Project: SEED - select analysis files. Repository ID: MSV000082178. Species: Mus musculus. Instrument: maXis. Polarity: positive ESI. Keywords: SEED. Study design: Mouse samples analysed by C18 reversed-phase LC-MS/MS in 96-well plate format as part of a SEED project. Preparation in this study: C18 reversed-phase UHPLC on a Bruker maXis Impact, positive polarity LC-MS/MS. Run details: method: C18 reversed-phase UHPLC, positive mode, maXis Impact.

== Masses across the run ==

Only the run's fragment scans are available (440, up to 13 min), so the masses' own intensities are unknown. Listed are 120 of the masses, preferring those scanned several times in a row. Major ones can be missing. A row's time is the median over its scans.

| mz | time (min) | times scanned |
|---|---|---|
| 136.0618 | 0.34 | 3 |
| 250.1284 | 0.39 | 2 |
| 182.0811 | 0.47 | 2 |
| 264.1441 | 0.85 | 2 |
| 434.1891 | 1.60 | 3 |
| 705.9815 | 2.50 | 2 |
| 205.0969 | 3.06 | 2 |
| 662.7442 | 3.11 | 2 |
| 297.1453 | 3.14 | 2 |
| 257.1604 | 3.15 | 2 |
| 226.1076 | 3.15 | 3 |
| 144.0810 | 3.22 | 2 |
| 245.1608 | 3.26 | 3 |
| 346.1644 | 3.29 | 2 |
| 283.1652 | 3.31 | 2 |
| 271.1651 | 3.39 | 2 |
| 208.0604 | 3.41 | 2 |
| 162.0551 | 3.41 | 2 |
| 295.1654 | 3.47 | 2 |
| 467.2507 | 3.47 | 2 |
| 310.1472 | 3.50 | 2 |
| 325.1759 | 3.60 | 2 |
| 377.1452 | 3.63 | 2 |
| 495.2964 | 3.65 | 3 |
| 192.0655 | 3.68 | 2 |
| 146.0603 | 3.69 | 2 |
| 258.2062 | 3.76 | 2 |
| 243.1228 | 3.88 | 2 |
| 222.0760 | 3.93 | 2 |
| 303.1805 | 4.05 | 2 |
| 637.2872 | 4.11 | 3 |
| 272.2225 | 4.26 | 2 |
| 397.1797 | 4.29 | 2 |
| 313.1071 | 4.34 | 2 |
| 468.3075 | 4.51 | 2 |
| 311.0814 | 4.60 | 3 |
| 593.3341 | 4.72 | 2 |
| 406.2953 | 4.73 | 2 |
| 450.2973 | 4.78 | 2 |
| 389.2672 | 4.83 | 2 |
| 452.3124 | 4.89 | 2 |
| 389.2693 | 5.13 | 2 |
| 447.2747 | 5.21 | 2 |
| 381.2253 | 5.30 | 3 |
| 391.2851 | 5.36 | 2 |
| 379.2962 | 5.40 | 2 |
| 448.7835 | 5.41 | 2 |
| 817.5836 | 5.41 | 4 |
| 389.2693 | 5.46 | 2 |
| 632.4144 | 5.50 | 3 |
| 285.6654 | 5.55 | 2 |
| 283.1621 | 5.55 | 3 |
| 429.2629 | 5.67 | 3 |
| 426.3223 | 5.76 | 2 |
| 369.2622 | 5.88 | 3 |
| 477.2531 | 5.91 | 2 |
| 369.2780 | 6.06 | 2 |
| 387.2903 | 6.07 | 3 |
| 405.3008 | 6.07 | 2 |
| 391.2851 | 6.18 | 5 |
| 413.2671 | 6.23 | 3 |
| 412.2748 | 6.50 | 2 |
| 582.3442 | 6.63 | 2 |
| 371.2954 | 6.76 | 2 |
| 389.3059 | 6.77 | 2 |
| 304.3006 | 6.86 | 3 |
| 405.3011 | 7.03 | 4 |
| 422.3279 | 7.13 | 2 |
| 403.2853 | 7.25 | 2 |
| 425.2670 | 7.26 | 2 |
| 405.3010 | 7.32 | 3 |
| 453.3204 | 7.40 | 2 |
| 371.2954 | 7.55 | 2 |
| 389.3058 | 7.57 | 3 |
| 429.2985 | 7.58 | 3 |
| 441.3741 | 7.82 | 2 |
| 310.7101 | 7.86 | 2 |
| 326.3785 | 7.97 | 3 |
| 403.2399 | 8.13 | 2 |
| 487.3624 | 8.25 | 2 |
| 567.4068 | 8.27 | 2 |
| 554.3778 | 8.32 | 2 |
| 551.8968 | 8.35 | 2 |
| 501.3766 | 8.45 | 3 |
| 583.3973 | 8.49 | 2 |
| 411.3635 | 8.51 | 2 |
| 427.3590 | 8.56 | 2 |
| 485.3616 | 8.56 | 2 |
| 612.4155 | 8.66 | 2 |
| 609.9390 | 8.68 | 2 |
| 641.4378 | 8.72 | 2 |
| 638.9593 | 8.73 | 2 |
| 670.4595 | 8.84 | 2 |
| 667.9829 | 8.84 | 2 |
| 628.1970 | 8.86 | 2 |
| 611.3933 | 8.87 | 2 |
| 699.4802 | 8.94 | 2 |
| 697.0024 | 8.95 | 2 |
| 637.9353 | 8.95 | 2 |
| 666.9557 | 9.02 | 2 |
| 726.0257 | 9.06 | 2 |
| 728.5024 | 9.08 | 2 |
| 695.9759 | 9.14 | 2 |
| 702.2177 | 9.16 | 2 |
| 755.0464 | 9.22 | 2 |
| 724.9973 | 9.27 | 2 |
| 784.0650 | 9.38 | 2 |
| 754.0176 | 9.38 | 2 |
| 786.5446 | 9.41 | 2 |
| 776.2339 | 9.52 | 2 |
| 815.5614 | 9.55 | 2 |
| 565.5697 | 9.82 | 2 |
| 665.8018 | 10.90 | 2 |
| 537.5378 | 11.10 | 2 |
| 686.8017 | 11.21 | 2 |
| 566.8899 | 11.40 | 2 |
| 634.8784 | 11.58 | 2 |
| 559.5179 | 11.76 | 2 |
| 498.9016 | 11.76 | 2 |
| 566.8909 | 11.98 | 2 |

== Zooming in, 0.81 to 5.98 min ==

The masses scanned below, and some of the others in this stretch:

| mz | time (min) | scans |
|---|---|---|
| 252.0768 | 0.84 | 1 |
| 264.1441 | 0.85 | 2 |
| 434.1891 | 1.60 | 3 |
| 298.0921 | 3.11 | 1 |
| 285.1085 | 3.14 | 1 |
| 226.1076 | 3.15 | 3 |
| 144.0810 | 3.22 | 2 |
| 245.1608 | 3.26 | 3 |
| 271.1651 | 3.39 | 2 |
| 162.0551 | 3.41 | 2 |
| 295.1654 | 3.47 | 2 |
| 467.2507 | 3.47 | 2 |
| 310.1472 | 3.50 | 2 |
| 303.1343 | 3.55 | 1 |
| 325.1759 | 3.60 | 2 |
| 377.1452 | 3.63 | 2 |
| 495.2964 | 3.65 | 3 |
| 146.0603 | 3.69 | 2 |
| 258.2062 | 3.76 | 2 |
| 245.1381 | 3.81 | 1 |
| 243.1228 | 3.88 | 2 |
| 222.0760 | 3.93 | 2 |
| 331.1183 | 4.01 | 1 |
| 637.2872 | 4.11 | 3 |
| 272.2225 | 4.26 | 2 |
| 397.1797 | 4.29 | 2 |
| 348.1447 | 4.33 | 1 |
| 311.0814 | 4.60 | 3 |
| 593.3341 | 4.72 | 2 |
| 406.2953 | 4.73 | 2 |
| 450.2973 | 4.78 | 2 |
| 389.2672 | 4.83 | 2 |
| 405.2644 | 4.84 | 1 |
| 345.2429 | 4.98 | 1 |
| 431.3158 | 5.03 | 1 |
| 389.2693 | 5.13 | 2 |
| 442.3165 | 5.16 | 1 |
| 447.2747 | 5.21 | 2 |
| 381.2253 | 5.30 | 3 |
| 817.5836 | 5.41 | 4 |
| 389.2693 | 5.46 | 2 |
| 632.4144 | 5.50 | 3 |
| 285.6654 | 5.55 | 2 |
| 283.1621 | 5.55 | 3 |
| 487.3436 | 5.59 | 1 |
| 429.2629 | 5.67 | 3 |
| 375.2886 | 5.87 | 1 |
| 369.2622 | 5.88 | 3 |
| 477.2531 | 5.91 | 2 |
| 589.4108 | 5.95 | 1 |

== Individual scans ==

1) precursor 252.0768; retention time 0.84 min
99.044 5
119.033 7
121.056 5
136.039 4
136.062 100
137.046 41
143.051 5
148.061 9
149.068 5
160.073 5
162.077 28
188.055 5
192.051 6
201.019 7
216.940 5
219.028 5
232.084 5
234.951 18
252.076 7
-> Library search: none. No confident formula. Small ions: 162.077 C7H8N5+, 136.062 C5H6N5+, 99.044 C5H7O2+. Often a marker: 136.062 (protonated adenine); isomers are possible.

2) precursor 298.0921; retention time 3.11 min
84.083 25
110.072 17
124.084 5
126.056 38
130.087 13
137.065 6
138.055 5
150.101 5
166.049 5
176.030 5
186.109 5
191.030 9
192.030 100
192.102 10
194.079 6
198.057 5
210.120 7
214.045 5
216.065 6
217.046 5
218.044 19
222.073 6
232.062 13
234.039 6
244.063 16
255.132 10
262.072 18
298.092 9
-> Best ion formula, uncertain: C13H16NO7+. A better scan would help confirm this.
Annotated peaks: 126.056: C6H8NO2+ | 130.087: C6H12NO2+ | 138.055: C7H8NO2+ | 192.030: C9H6NO4+ | 192.102: C11H14NO2+ | 232.062: C12H10NO4+ | 234.039: C11H8NO5+ | 262.072: C13H12NO5+ (loss of 2 H2O) | 298.092: C13H16NO7+ (precursor)

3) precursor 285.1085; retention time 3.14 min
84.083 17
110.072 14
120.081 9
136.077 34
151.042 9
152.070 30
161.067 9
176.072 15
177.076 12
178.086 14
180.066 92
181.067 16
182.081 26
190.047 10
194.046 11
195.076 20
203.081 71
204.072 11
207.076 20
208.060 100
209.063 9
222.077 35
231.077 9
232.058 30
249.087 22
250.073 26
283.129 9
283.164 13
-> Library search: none. Ranked ion formulas (unconfirmed): C12H17N2O6+ 0.53. Top candidate: [M+H]+ of C12H16N2O6. Assuming C12H17N2O6+: fragments: 249.087 C12H13N2O4+, 231.077 C12H11N2O3+, 222.077 C11H12NO4+, 208.060 C10H10NO4+, 207.076 C10H11N2O3+, 203.081 C11H11N2O2+, 195.076 C9H11N2O3+, 194.046 C9H8NO4+, 182.081 C9H12NO3+, 180.066 C9H10NO3+, 178.086 C10H12NO2+, 177.076 C7H13O5+, 176.072 C10H10NO2+, 152.070 C8H10NO2+, 120.081 C8H10N+. Losses from the precursor: 2 H2O to 249.087, C3H9NO2 to 194.046.

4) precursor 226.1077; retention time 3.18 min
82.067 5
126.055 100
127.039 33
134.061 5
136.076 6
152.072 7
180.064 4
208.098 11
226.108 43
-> Likely formula C11H15NO4 ([M+H]+, ion C11H16NO4+). A better scan would help confirm this.
Possible structures for C11H15NO4 [M+H]+ (probability): Cc1c(O)c(=O)ccn1C1CCC(CO)O1: 4% | ethyl 3-(3-hydroxy-2-methyl-4-oxo-1-pyridinyl)propanoate, CCOC(=O)CCn1ccc(=O)c(O)c1C: 4% | Cc1cn(C2CCC(CO)O2)c(=O)cc1O: 3% | other: 89%
Annotated peaks: 126.055: C6H8NO2+ | 127.039: C6H7O3+ (loss of C5H9NO) | 136.076: C8H10NO+ (loss of C3H6O3) | 226.108: C11H16NO4+ (precursor)

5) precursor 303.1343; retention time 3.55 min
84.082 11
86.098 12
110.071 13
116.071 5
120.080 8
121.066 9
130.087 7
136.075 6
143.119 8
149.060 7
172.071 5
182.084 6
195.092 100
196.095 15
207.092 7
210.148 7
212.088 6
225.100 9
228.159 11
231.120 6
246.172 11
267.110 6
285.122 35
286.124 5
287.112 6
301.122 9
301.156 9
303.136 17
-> Likely formula C16H18N2O4 ([M+H]+, ion C16H19N2O4+).

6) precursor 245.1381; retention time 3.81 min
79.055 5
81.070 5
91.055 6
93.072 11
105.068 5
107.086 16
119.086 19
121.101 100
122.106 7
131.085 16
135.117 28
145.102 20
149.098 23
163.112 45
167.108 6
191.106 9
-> Likely formula C12H20O5 ([M+H]+, ion C12H21O5+).
Annotated peaks: 79.055: C6H7+ | 81.070: C6H9+ | 91.055: C7H7+ | 107.086: C8H11+ | 119.086: C9H11+ | 121.101: C9H13+ | 135.117: C10H15+ | 145.102: C11H13+ | 163.112: C11H15O+ | 191.106: C12H15O2+ (loss of 3 H2O)

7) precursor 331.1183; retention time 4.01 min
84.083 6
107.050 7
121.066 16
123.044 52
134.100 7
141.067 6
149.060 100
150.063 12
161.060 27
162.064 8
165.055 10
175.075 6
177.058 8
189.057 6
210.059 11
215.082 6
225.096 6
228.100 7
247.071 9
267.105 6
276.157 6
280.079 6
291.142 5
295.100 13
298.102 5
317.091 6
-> Best ion formula, uncertain: C18H19O6+. This ion alone may not settle the call.
Annotated peaks: 107.050: C7H7O+ | 121.066: C8H9O+ | 123.044: C7H7O2+ | 149.060: C9H9O2+ | 161.060: C10H9O2+ | 165.055: C9H9O3+ | 175.075: C11H11O2+

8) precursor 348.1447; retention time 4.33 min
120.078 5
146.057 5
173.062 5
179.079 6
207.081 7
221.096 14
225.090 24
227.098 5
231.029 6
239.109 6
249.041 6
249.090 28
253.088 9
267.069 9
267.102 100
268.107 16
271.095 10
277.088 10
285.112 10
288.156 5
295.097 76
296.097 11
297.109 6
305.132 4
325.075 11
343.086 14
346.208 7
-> Best ion formula, uncertain: C18H22NO6+. The call may need more than this one scan.
Annotated peaks: 207.081: C15H11O+ | 221.096: C16H13O+ | 231.029: C12H7O5+ | 267.102: C17H15O3+ | 285.112: C17H17O4+ (loss of CH5NO2) | 295.097: C18H15O4+ (loss of 2 H2O + NH3)

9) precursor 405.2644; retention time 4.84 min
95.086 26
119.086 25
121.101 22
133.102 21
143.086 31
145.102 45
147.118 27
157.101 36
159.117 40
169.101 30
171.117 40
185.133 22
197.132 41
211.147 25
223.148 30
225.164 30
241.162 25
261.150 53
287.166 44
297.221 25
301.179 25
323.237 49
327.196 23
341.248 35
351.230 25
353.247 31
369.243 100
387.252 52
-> The ion is C24H37O5+. Class: Steroids and steroid derivatives.
Possible structures (probability): CC(CCC(=O)O)C1CCC2C3C(=CC(=O)C12C)C1(C)CCC(O)CC1CC3O as [M+H]+: 10% | CC(CC(O)C(=O)O)C1CCC2C3C(=O)CC4CC(O)CCC4(C)C3CC(O)C12C as [M+H-H2O]+ (in silico): 10% | other: 80%
Annotated peaks: 95.086: C7H11+ | 119.086: C9H11+ | 121.101: C9H13+ | 133.102: C10H13+ | 143.086: C11H11+ | 145.102: C11H13+ | 157.101: C12H13+ | 159.117: C12H15+ | 169.101: C13H13+ | 171.117: C13H15+ | 185.133: C14H17+ | 197.132: C15H17+ | 225.164: C17H21+ | 261.150: C16H21O3+ | 287.166: C18H23O3+ | 297.221: C21H29O+ | 301.179: C19H25O3+ | 323.237: C23H31O+ | 327.196: C21H27O3+ | 341.248: C23H33O2+ (loss of CH2O2 + H2O) | 369.243: C24H33O3+ (loss of 2 H2O)

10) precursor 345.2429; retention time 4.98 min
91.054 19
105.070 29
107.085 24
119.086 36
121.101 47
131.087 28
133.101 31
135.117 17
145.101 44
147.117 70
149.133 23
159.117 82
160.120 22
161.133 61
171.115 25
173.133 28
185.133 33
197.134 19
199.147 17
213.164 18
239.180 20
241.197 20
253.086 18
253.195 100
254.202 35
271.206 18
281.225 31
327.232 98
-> Level 3: related to the [M+H-H2O]+ ion of a known compound, CC1(C(=O)O)CCCC2(C)C1CCC13CC(CCC21)C1(CO)OC31, with +C2H4 (+28.0313 Da). Ion formula C22H33O3+. The link is tentative.
Annotated peaks: 91.054: C7H7+ | 105.070: C8H9+ | 107.085: C8H11+ | 119.086: C9H11+ | 121.101: C9H13+ | 133.101: C10H13+ | 135.117: C10H15+ | 145.101: C11H13+ | 147.117: C11H15+ | 149.133: C11H17+ | 159.117: C12H15+ | 161.133: C12H17+ | 173.133: C13H17+ | 185.133: C14H17+ | 213.164: C16H21+ | 239.180: C18H23+ | 253.195: C19H25+ (loss of C3H8O3) | 271.206: C19H27O+ (loss of C3H6O2) | 327.232: C22H31O2+ (loss of H2O)

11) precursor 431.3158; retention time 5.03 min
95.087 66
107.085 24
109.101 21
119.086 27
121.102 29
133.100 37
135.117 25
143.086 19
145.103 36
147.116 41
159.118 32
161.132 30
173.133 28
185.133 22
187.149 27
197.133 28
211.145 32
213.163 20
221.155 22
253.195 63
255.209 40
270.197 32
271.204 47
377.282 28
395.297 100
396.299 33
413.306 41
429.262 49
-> The ion is C27H43O4+. Class: Steroids and steroid derivatives.
Annotated peaks: 107.085: C8H11+ | 109.101: C8H13+ | 119.086: C9H11+ | 121.102: C9H13+ | 135.117: C10H15+ | 143.086: C11H11+ | 147.116: C11H15+ | 159.118: C12H15+ | 161.132: C12H17+ | 173.133: C13H17+ | 185.133: C14H17+ | 187.149: C14H19+ | 197.133: C15H17+ | 221.155: C14H21O2+ | 253.195: C19H25+ | 395.297: C27H39O2+ (loss of 2 H2O) | 413.306: C27H41O3+ (loss of H2O)

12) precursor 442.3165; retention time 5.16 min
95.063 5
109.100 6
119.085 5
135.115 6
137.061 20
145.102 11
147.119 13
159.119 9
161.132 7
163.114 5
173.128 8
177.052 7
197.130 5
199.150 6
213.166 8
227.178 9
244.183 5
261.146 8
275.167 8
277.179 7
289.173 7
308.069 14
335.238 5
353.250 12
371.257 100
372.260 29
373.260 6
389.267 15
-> Likely formula C24H40O6 ([M+NH4]+, ion C24H44NO6+).

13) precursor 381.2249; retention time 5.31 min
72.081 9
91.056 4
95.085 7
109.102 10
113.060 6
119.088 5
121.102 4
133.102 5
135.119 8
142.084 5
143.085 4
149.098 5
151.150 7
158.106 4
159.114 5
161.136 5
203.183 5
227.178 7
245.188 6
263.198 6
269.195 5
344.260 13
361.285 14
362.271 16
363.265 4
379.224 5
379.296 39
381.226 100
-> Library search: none. No confident formula. Small ions: 133.102 C10H13+, 109.102 C8H13+, 72.081 C4H10N+.

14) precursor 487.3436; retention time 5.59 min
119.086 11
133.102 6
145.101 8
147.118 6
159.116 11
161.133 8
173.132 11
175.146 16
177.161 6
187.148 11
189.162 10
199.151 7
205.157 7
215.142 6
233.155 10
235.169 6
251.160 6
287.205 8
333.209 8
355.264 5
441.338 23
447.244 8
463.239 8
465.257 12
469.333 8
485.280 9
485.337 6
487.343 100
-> The ion is C30H47O5+.

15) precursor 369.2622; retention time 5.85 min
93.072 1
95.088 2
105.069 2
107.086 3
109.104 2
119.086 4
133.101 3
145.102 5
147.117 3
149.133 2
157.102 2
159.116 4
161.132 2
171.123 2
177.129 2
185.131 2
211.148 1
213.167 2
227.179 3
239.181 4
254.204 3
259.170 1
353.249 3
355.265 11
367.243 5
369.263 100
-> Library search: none. No confident formula. Small ions: 157.102 C12H13+, 149.133 C11H17+, 147.117 C11H15+, 145.102 C11H13+, 133.101 C10H13+, 119.086 C9H11+, 107.086 C8H11+.

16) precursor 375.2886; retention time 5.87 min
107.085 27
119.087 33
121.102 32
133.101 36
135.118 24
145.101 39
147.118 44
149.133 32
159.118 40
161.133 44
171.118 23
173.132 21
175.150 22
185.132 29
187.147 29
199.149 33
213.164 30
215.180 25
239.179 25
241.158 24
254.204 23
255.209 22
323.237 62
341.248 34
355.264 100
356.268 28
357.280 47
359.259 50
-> Best ion formula, uncertain: C24H39O3+.
Annotated peaks: 107.085: C8H11+ | 119.087: C9H11+ | 121.102: C9H13+ | 133.101: C10H13+ | 135.118: C10H15+ | 145.101: C11H13+ | 147.118: C11H15+ | 149.133: C11H17+ | 161.133: C12H17+ | 171.118: C13H15+ | 173.132: C13H17+ | 185.132: C14H17+ | 187.147: C14H19+ | 199.149: C15H19+ | 213.164: C16H21+ | 215.180: C16H23+ | 254.204: C19H26+• | 323.237: C23H31O+ | 341.248: C23H33O2+ | 357.280: C24H37O2+ (loss of H2O) | 359.259: C23H35O3+ (loss of CH4)

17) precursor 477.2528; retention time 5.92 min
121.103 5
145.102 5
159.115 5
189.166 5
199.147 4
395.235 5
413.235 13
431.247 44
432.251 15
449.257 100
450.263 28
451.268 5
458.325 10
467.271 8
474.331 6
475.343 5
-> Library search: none. No confident formula. Losses from the precursor: CO to 449.257, CH2O2 to 431.247.

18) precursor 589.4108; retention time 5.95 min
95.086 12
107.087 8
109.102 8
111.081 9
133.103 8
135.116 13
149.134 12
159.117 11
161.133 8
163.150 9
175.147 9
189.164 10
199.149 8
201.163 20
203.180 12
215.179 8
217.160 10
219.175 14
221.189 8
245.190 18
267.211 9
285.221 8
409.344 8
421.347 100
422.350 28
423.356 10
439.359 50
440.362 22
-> Likely formula C35H56O7 ([M+H]+, ion C35H57O7+).
Annotated peaks: 95.086: C7H11+ | 109.102: C8H13+ | 111.081: C7H11O+ | 135.116: C10H15+ | 149.134: C11H17+ | 159.117: C12H15+ | 161.133: C12H17+ | 189.164: C14H21+ | 199.149: C15H19+ | 203.180: C15H23+ | 217.160: C15H21O+ | 219.175: C15H23O+ | 245.190: C17H25O+ | 267.211: C20H27+ | 285.221: C20H29O+ | 421.347: C30H45O+ | 439.359: C30H47O2+

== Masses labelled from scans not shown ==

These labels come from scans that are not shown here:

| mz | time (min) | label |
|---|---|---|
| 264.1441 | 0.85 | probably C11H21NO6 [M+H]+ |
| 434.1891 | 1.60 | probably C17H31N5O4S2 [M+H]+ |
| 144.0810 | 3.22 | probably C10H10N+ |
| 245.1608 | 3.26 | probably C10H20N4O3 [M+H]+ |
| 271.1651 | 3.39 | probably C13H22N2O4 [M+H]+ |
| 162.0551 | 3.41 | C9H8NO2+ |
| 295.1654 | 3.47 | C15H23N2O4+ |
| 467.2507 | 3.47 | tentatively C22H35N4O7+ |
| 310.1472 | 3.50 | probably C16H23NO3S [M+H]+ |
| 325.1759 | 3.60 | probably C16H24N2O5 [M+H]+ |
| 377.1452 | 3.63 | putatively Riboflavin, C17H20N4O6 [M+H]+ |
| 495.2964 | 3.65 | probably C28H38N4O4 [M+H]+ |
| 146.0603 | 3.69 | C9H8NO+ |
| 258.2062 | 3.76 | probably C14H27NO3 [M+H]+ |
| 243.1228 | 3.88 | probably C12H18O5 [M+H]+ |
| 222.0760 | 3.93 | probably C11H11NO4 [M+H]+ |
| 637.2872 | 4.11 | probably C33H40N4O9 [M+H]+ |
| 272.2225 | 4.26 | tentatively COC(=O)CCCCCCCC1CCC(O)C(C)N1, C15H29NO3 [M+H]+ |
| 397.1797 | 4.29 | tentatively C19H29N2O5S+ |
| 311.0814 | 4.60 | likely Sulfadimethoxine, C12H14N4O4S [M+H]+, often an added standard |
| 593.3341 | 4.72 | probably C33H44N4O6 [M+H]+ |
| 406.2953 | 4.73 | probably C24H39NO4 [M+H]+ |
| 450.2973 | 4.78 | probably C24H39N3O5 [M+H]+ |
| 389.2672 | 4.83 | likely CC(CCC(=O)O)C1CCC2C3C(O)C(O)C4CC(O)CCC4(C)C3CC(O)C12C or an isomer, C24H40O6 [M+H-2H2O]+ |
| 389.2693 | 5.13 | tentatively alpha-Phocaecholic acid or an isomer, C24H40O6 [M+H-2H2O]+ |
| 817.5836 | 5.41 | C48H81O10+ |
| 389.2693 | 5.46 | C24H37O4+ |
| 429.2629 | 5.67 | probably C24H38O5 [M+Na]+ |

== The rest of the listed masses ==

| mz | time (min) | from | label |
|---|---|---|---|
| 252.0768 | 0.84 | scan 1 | unassigned |
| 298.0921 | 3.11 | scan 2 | tentatively C13H16NO7+ |
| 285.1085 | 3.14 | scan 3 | unassigned |
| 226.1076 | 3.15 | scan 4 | probably C11H15NO4 [M+H]+ |
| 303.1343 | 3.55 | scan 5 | probably C16H18N2O4 [M+H]+ |
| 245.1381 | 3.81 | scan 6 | probably C12H20O5 [M+H]+ |
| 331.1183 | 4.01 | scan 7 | tentatively C18H19O6+ |
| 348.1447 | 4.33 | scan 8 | tentatively C18H22NO6+ |
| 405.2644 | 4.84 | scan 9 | C24H37O5+ |
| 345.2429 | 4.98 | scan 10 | C22H33O3+ |
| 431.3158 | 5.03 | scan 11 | C27H43O4+ |
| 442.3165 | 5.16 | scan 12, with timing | probably [M+NH4]+ of the molecule that gives 389.2693 (tentatively alpha-Phocaecholic acid or an isomer) |
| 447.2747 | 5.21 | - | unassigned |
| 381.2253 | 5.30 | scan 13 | unassigned |
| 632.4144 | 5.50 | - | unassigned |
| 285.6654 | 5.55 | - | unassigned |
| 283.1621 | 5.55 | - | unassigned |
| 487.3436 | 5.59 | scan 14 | probably C30H47O5+ |
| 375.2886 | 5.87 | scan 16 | tentatively C24H39O3+ |
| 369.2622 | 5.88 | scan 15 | unassigned |
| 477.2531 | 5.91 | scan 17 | unassigned |
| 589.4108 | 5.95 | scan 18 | probably C35H56O7 [M+H]+ |

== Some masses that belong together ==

- At 5.13 min, 2 masses probably come from one molecule, tentatively alpha-Phocaecholic acid or an isomer (C24H40O6): 389.2693 [M+H-2H2O]+ and 442.3165 [M+NH4]+.